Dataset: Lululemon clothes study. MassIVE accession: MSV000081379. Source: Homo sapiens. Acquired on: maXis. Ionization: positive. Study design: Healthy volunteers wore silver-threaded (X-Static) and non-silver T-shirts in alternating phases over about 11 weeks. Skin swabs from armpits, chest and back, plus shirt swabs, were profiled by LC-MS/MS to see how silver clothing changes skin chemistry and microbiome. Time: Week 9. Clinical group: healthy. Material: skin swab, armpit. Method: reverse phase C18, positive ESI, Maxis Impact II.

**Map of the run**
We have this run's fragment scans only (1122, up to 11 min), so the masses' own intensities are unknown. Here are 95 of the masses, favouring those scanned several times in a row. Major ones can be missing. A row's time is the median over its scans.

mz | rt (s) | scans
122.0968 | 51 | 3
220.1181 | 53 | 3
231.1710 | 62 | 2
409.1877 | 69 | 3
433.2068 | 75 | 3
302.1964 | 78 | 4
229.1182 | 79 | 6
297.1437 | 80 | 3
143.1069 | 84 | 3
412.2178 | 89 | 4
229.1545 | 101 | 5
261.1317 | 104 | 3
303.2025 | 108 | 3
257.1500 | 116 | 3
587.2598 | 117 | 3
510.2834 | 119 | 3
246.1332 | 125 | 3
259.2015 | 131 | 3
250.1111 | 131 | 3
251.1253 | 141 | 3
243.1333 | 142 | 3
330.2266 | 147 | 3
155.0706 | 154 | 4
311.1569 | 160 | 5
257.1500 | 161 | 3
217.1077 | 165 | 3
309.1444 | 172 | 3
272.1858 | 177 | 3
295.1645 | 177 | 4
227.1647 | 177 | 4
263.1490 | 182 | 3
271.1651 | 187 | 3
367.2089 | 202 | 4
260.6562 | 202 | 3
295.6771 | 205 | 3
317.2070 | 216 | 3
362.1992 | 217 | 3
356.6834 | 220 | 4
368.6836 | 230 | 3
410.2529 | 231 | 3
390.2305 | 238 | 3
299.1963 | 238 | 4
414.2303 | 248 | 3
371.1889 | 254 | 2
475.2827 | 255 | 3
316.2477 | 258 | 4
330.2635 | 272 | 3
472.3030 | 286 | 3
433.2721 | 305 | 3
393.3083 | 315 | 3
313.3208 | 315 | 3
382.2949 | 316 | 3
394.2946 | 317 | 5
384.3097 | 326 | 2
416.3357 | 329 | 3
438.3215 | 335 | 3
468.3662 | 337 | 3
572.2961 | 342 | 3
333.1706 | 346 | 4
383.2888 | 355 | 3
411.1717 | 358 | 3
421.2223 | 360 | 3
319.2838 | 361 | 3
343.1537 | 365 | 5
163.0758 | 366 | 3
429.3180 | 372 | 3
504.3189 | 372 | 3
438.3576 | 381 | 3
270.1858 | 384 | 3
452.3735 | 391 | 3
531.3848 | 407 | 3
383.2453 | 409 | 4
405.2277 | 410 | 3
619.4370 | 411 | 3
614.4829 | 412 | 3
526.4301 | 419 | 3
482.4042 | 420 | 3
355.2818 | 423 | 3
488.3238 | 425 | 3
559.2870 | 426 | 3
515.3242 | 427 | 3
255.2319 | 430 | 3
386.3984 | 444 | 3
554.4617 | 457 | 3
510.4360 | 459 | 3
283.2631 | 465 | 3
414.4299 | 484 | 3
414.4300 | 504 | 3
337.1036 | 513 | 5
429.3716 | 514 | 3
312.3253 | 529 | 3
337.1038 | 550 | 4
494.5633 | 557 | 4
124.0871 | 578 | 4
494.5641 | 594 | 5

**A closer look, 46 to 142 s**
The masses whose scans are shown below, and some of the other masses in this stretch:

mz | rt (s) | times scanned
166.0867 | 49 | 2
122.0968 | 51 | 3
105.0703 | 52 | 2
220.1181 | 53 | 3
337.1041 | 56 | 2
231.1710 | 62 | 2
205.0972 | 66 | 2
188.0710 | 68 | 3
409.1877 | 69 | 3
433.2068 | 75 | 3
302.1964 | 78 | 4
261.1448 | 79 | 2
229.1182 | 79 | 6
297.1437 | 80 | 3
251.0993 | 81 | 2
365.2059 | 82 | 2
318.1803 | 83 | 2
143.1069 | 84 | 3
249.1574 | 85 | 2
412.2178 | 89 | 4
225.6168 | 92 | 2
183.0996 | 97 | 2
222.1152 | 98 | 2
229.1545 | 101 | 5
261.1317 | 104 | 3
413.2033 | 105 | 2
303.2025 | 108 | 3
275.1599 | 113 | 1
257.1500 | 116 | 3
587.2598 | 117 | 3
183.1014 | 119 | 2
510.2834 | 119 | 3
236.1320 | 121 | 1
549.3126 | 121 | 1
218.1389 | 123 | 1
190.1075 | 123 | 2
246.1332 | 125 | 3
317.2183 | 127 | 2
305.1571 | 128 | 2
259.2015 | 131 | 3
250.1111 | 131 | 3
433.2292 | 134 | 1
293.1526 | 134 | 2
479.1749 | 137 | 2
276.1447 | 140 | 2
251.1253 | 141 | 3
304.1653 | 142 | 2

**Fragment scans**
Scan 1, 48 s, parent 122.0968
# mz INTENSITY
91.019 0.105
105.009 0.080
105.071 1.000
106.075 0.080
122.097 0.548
Composition C8H12N+; not identified further. A better scan would help confirm this.
Peaks: 122.097: C8H12N+ (precursor); 105.071: C8H9+

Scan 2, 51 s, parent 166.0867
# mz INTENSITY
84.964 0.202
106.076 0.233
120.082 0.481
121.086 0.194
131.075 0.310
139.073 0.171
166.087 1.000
Tentative composition C9H12NO2+. A better scan would help confirm this.

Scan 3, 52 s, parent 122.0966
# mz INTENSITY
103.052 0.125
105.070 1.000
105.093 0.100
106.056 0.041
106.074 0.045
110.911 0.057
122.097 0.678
Composition C8H12N+; not identified further.
Peaks: 122.097: C8H12N+ (precursor); 105.070: C8H9+

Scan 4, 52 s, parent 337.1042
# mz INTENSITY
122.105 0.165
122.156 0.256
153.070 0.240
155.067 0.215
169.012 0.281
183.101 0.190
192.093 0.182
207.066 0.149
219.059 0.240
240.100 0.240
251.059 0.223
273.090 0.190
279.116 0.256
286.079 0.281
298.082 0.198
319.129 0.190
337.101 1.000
C18H18NaO5+; most likely C18H18O5 as [M+Na]+. No structure assigned. This ion alone may not settle the call.
Peaks: 337.101: C18H18NaO5+ (precursor); 273.090: C17H14NaO2+; 207.066: C11H11O4+; 155.067: C6H12NaO3+; 153.070: C12H9+

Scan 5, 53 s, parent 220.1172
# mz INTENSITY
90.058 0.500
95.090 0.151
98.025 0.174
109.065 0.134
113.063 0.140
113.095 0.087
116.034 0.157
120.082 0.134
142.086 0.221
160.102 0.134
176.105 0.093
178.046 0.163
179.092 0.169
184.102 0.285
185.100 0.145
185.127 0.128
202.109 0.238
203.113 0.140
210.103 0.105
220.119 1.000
Composition C9H18NO5+; not identified further.

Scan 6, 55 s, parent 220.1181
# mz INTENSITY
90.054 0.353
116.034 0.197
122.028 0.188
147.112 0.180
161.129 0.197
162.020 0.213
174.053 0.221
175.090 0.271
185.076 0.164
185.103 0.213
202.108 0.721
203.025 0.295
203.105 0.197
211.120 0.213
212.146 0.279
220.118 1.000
C9H18NO5+; most likely C9H17NO5 as [M+H]+. No structure assigned.

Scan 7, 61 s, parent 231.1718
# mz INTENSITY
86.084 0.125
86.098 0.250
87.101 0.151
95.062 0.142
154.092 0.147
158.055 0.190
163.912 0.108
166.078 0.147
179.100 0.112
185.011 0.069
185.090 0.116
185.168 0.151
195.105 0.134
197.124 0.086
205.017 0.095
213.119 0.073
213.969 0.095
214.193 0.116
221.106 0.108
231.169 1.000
Tentative composition C11H23N2O3+. A better scan would help confirm this.

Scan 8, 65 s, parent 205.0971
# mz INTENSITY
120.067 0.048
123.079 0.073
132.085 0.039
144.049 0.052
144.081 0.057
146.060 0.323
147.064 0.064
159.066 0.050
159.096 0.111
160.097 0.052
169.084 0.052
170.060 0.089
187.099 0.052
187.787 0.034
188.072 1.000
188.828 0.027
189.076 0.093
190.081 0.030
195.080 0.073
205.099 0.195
[M+H]+ of C11H12N2O2, probably Tryptophan, NC(Cc1c[nH]c2ccccc12)C(=O)O. Likely class: Indoles and derivatives. A better scan would help confirm this.
Ranked candidates for C11H12N2O2 [M+H]+: 0.72 Tryptophan, NC(Cc1c[nH]c2ccccc12)C(=O)O; 0.28 none of these
Peaks: 205.099: C11H13N2O2+ (precursor); 188.072: C11H10NO2+; 170.060: C11H8NO+; 146.060: C9H8NO+; 144.081: C10H10N+; 123.079: C8H11O+

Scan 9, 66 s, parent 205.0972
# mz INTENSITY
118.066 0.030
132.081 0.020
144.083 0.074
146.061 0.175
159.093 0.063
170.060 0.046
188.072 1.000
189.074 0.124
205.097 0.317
Putatively Tryptophan (C11H12N2O2, [M+H]+): NC(Cc1c[nH]c2ccccc12)C(=O)O Alternative with the same formula: O=C(O)CNCc1c[nH]c2ccccc12.
Peaks: 205.097: C11H13N2O2+ (precursor); 188.072: C11H10NO2+; 170.060: C11H8NO+; 159.093: C10H11N2+; 146.061: C9H8NO+; 132.081: C9H10N+; 118.066: C8H8N+

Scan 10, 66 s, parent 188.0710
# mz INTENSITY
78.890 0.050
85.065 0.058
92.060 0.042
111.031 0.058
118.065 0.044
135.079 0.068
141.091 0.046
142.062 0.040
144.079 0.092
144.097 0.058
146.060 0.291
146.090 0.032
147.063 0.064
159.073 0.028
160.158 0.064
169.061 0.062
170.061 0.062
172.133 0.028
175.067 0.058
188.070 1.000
Comes out with scan 8, and the two masses fit one molecule, C11H12N2O2, as [M+H]+ there and [M+H-NH3]+ here. The ion is then C11H10NO2+.

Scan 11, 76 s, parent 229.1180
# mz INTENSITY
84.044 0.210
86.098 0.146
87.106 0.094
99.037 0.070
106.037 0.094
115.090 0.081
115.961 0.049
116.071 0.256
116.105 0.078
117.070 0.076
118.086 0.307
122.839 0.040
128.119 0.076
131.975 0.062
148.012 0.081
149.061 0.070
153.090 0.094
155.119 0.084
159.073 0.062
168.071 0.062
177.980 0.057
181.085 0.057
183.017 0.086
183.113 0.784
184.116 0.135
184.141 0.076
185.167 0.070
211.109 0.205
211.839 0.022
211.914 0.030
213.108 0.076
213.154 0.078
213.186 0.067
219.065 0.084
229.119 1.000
Composition C10H17N2O4+; not identified further.
Peaks: 229.119: C10H17N2O4+ (precursor); 211.109: C10H15N2O3+; 183.113: C9H15N2O2+; 155.119: C8H15N2O+; 153.090: C9H13O2+; 149.061: C9H9O2+; 118.086: C5H12NO2+; 117.070: C9H9+; 116.071: C5H10NO2+; 86.098: C5H12N+; 84.044: C4H6NO+

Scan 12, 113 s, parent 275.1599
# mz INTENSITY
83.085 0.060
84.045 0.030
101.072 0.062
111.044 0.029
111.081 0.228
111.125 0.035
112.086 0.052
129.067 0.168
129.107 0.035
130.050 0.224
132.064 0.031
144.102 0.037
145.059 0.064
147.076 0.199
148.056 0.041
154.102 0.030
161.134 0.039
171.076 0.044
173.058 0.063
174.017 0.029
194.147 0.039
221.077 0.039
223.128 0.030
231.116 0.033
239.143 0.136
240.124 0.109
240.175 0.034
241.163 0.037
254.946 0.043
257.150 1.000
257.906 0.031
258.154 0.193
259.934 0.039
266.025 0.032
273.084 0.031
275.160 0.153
Composition C12H23N2O5+; not identified further. Likely class: Carboxylic acids and derivatives.
Peaks: 275.160: C12H23N2O5+ (precursor); 257.150: C12H21N2O4+; 240.124: C12H18NO4+; 171.076: C7H11N2O3+; 147.076: C5H11N2O3+; 145.059: C5H9N2O3+; 130.050: C5H8NO3+; 129.067: C5H9N2O2+; 111.081: C7H11O+; 101.072: C4H9N2O+; 83.085: C6H11+

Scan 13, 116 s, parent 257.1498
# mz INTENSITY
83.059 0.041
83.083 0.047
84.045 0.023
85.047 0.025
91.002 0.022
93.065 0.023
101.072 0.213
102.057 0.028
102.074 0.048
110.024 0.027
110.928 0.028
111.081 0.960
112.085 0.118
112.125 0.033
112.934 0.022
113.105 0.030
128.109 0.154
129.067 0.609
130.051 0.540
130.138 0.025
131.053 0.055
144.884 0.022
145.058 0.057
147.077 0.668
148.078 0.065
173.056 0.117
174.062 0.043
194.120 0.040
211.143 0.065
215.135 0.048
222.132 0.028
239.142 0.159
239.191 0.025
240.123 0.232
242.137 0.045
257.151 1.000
Composition C12H21N2O4+; not identified further. Likely class: Carboxylic acids and derivatives.
Peaks: 257.151: C12H21N2O4+ (precursor); 240.123: C12H18NO4+; 211.143: C11H19N2O2+; 194.120: C11H16NO2+; 173.056: C6H9N2O4+; 147.077: C5H11N2O3+; 130.051: C5H8NO3+; 129.067: C5H9N2O2+; 128.109: C7H14NO+; 111.081: C7H11O+; 101.072: C4H9N2O+; 83.059: C4H7N2+

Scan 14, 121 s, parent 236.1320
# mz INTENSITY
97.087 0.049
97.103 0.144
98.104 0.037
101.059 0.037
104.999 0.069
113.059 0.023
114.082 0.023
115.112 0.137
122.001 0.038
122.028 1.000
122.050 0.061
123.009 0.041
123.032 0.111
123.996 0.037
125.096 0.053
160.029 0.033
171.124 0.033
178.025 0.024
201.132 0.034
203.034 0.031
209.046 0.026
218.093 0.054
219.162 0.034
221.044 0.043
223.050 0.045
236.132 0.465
C10H22NO3S+; most likely C10H21NO3S as [M+H]+. No structure assigned.
Ranked candidates for C10H21NO3S [M+H]+: 0.41 S-(1-hydroxy-3-methylhexan-3-yl)-cysteine, CCCC(C)(CCO)SCC(N)C(=O)O; 0.59 none of these
Peaks: 236.132: C10H22NO3S+ (precursor); 125.096: C8H13O+; 122.028: C3H8NO2S+; 115.112: C7H15O+; 104.999: C3H5O2S+; 97.103: C7H13+

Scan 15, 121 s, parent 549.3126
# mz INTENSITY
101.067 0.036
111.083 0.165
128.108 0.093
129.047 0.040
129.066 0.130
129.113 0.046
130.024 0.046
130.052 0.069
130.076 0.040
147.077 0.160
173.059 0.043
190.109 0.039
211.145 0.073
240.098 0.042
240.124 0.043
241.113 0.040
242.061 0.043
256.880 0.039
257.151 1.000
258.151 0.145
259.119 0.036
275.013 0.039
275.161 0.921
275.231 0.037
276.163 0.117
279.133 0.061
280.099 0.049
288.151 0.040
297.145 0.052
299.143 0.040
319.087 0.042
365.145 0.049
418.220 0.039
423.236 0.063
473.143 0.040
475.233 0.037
Composition C24H45N4O10+; not identified further. Likely class: Carboxylic acids and derivatives.
Peaks: 365.145: C15H25O10+; 319.087: C10H15N4O8+; 297.145: C14H21N2O5+; 288.151: C19H18N3+; 280.099: C17H14NO3+; 258.151: C16H20NO2+; 241.113: C6H17N4O6+; 240.124: C12H18NO4+; 240.098: C10H14N3O4+; 211.145: C11H19N2O2+; 173.059: C11H9O2+; 147.077: C5H11N2O3+; 130.052: C5H8NO3+; 130.024: C3H4N3O3+; 129.066: C5H9N2O2+; 128.108: C7H14NO+

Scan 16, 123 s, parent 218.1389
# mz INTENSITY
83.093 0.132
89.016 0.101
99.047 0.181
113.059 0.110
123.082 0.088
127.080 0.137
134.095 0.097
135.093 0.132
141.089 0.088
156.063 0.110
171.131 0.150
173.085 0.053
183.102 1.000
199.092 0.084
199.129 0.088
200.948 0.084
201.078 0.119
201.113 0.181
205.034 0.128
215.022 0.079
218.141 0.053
Composition C10H20NO4+; not identified further.
Peaks: 218.141: C10H20NO4+ (precursor); 201.113: C10H17O4+; 183.102: C10H15O3+; 134.095: C9H12N+; 123.082: C8H11O+; 113.059: C6H9O2+

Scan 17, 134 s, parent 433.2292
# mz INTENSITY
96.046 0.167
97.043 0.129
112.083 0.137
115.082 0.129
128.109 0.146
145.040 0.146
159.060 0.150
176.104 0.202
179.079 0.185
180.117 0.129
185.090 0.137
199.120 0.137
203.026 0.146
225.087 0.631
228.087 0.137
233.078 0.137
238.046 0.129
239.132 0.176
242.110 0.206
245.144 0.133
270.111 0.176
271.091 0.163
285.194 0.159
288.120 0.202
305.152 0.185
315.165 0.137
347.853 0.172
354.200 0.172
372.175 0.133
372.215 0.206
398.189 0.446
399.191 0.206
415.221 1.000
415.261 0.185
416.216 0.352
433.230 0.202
Mass differences fit H2O to 415.221, H2O + NH3 to 398.189.

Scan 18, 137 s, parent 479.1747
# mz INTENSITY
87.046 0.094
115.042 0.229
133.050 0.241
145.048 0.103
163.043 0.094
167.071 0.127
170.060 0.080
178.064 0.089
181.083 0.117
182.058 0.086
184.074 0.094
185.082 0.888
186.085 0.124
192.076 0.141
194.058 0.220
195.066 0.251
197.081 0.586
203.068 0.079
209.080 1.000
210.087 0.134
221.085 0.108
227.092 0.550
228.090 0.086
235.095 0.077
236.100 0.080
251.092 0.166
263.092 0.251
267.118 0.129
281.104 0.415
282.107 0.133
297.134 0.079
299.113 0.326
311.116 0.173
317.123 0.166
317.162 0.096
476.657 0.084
Formula C20H30O13, ion [M+H]+. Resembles Kelampayoside A (COc1cc(OC2OC(COC3OCC(O)(CO)C3O)C(O)C(O)C2O)cc(OC)c1OC) but not peak for peak; possibly an isomer. Could also be 2-[(3,4,5-trihydroxyoxan-2-yl)oxymethyl]-6-(3,4,5-trimethoxyphenoxy)oxane-3,4,5-triol (COc1cc(OC2OC(COC3OCC(O)C(O)C3O)C(O)C(O)C2O)cc(OC)c1OC).
Peaks: 311.116: C15H19O7+; 299.113: C14H19O7+; 281.104: C14H17O6+; 263.092: C14H15O5+; 251.092: C13H15O5+; 227.092: C11H15O5+; 209.080: C11H13O4+; 197.081: C10H13O4+; 195.066: C10H11O4+; 185.082: C9H13O4+; 167.071: C9H11O3+; 133.050: C5H9O4+; 87.046: C4H7O2+

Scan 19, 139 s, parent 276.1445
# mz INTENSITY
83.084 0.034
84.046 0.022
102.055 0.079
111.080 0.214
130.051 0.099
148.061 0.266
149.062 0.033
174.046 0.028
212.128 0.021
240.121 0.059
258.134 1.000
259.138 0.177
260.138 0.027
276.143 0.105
C12H22NO6+; most likely C12H21NO6 as [M+H]+. No structure assigned.
Ranked candidates for C12H21NO6 [M+H]+: 0.08 CCCC(O)CCC(=O)NC(CCC(=O)O)C(=O)O (in silico); 0.08 2-(3-hydroxyheptanoylamino)pentanedioic acid, CCCCC(O)CC(=O)NC(CCC(=O)O)C(=O)O (in silico); 0.84 none of these
Peaks: 276.143: C12H22NO6+ (precursor); 258.134: C12H20NO5+; 240.121: C12H18NO4+; 148.061: C5H10NO4+; 130.051: C5H8NO3+; 111.080: C7H11O+; 102.055: C4H8NO2+

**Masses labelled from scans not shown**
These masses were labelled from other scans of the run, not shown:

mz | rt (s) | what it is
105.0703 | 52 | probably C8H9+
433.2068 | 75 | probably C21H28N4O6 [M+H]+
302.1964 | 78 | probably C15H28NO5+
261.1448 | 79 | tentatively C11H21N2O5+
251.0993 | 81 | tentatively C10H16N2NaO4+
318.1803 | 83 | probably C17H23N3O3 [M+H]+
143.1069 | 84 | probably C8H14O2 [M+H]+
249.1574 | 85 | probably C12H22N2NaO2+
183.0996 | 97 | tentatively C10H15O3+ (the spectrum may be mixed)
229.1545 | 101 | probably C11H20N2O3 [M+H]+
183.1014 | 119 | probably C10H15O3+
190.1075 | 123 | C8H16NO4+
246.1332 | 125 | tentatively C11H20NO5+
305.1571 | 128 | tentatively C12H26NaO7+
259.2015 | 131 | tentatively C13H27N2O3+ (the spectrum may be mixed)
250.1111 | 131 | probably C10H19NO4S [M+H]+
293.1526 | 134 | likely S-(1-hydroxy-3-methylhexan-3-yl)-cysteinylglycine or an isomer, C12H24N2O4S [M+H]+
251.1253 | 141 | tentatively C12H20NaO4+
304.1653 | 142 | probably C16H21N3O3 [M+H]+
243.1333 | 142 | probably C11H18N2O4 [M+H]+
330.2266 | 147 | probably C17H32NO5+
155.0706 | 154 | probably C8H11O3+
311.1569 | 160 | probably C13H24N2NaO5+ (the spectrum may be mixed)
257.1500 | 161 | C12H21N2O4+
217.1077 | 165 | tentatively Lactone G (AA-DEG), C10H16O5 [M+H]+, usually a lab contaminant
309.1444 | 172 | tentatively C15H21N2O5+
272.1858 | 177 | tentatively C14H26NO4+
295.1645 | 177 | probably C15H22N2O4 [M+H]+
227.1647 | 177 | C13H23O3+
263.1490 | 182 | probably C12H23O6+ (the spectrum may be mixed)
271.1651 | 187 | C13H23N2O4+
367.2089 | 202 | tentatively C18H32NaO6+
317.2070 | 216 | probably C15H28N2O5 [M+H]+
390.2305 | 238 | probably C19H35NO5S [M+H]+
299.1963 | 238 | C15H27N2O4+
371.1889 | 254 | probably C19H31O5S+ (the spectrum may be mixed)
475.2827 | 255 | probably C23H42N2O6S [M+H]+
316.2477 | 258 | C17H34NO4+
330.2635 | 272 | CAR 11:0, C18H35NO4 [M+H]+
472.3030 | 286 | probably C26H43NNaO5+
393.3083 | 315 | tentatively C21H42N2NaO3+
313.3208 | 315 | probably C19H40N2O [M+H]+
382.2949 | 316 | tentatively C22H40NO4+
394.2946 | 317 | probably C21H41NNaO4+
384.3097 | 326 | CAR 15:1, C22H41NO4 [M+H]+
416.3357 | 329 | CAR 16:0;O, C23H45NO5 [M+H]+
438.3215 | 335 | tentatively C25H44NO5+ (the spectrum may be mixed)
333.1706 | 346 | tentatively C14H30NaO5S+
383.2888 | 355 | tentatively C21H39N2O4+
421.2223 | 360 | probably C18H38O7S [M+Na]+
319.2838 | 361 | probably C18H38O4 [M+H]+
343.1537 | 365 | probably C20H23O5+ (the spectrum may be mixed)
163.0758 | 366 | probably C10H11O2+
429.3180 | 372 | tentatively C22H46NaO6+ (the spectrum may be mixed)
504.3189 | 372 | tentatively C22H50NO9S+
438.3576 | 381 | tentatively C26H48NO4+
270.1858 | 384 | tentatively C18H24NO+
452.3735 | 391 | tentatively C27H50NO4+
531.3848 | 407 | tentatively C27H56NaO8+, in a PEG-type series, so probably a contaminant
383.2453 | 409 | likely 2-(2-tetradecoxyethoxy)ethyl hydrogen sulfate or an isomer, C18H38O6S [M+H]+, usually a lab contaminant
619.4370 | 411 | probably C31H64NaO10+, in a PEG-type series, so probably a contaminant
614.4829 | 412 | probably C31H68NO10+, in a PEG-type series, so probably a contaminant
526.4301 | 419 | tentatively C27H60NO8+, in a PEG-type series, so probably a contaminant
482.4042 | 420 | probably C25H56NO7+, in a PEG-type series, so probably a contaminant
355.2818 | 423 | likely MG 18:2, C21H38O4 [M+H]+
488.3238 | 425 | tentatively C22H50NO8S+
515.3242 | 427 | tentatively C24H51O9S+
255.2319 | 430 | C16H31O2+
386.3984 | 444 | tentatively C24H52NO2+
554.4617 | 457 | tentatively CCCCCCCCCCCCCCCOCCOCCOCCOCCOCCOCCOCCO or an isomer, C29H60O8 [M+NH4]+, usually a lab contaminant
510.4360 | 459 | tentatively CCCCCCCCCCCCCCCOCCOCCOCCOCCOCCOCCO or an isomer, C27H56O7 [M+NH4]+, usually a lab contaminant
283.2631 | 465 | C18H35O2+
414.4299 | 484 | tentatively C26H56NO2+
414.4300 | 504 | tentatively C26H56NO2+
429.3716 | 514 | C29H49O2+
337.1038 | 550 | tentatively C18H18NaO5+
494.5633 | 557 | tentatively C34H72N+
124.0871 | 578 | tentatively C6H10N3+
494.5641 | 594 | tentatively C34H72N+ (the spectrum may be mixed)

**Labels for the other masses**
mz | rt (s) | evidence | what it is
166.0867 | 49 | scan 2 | tentatively C9H12NO2+
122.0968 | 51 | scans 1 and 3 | probably C8H12N+
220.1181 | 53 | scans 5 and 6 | probably C9H17NO5 [M+H]+
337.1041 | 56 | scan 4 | probably C18H18O5 [M+Na]+
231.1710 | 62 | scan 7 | tentatively C11H23N2O3+
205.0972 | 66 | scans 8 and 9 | likely Tryptophan, C11H12N2O2 [M+H]+
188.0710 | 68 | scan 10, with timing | probably [M+H-NH3]+ of the molecule that gives 205.0972 (likely Tryptophan)
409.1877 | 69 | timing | probably [2M+H]+ of the molecule that gives 205.0972 (likely Tryptophan)
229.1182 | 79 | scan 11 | C10H17N2O4+
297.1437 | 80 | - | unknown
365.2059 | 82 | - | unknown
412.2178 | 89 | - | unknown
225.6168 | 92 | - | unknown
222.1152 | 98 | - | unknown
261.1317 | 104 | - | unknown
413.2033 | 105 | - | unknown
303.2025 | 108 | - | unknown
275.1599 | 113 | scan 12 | C12H23N2O5+
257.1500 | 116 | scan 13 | C12H21N2O4+
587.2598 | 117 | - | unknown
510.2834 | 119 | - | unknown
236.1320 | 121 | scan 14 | probably C10H21NO3S [M+H]+
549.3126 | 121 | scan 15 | C24H45N4O10+
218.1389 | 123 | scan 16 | C10H20NO4+
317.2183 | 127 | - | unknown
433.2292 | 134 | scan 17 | unknown
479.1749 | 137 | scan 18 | tentatively Kelampayoside A or an isomer, C20H30O13 [M+H]+
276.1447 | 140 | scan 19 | probably C12H21NO6 [M+H]+
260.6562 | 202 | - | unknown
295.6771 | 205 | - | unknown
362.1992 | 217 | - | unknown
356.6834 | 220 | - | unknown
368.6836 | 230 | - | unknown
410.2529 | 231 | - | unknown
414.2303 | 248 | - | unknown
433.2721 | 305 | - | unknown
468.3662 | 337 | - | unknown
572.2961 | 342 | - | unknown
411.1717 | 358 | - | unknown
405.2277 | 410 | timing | probably [M+Na]+ of the molecule that gives 383.2453 (C18H38O6S), usually a lab contaminant
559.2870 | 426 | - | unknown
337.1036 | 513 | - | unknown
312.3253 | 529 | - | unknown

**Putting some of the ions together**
- At 66 s, 3 masses probably come from one molecule, likely Tryptophan (C11H12N2O2): 205.0972 [M+H]+, 409.1877 [2M+H]+ and 188.0710 [M+H-NH3]+.
- At 409 s, 2 masses probably come from one molecule, likely 2-(2-tetradecoxyethoxy)ethyl hydrogen sulfate or an isomer (C18H38O6S), usually a lab contaminant: 383.2453 [M+H]+ and 405.2277 [M+Na]+.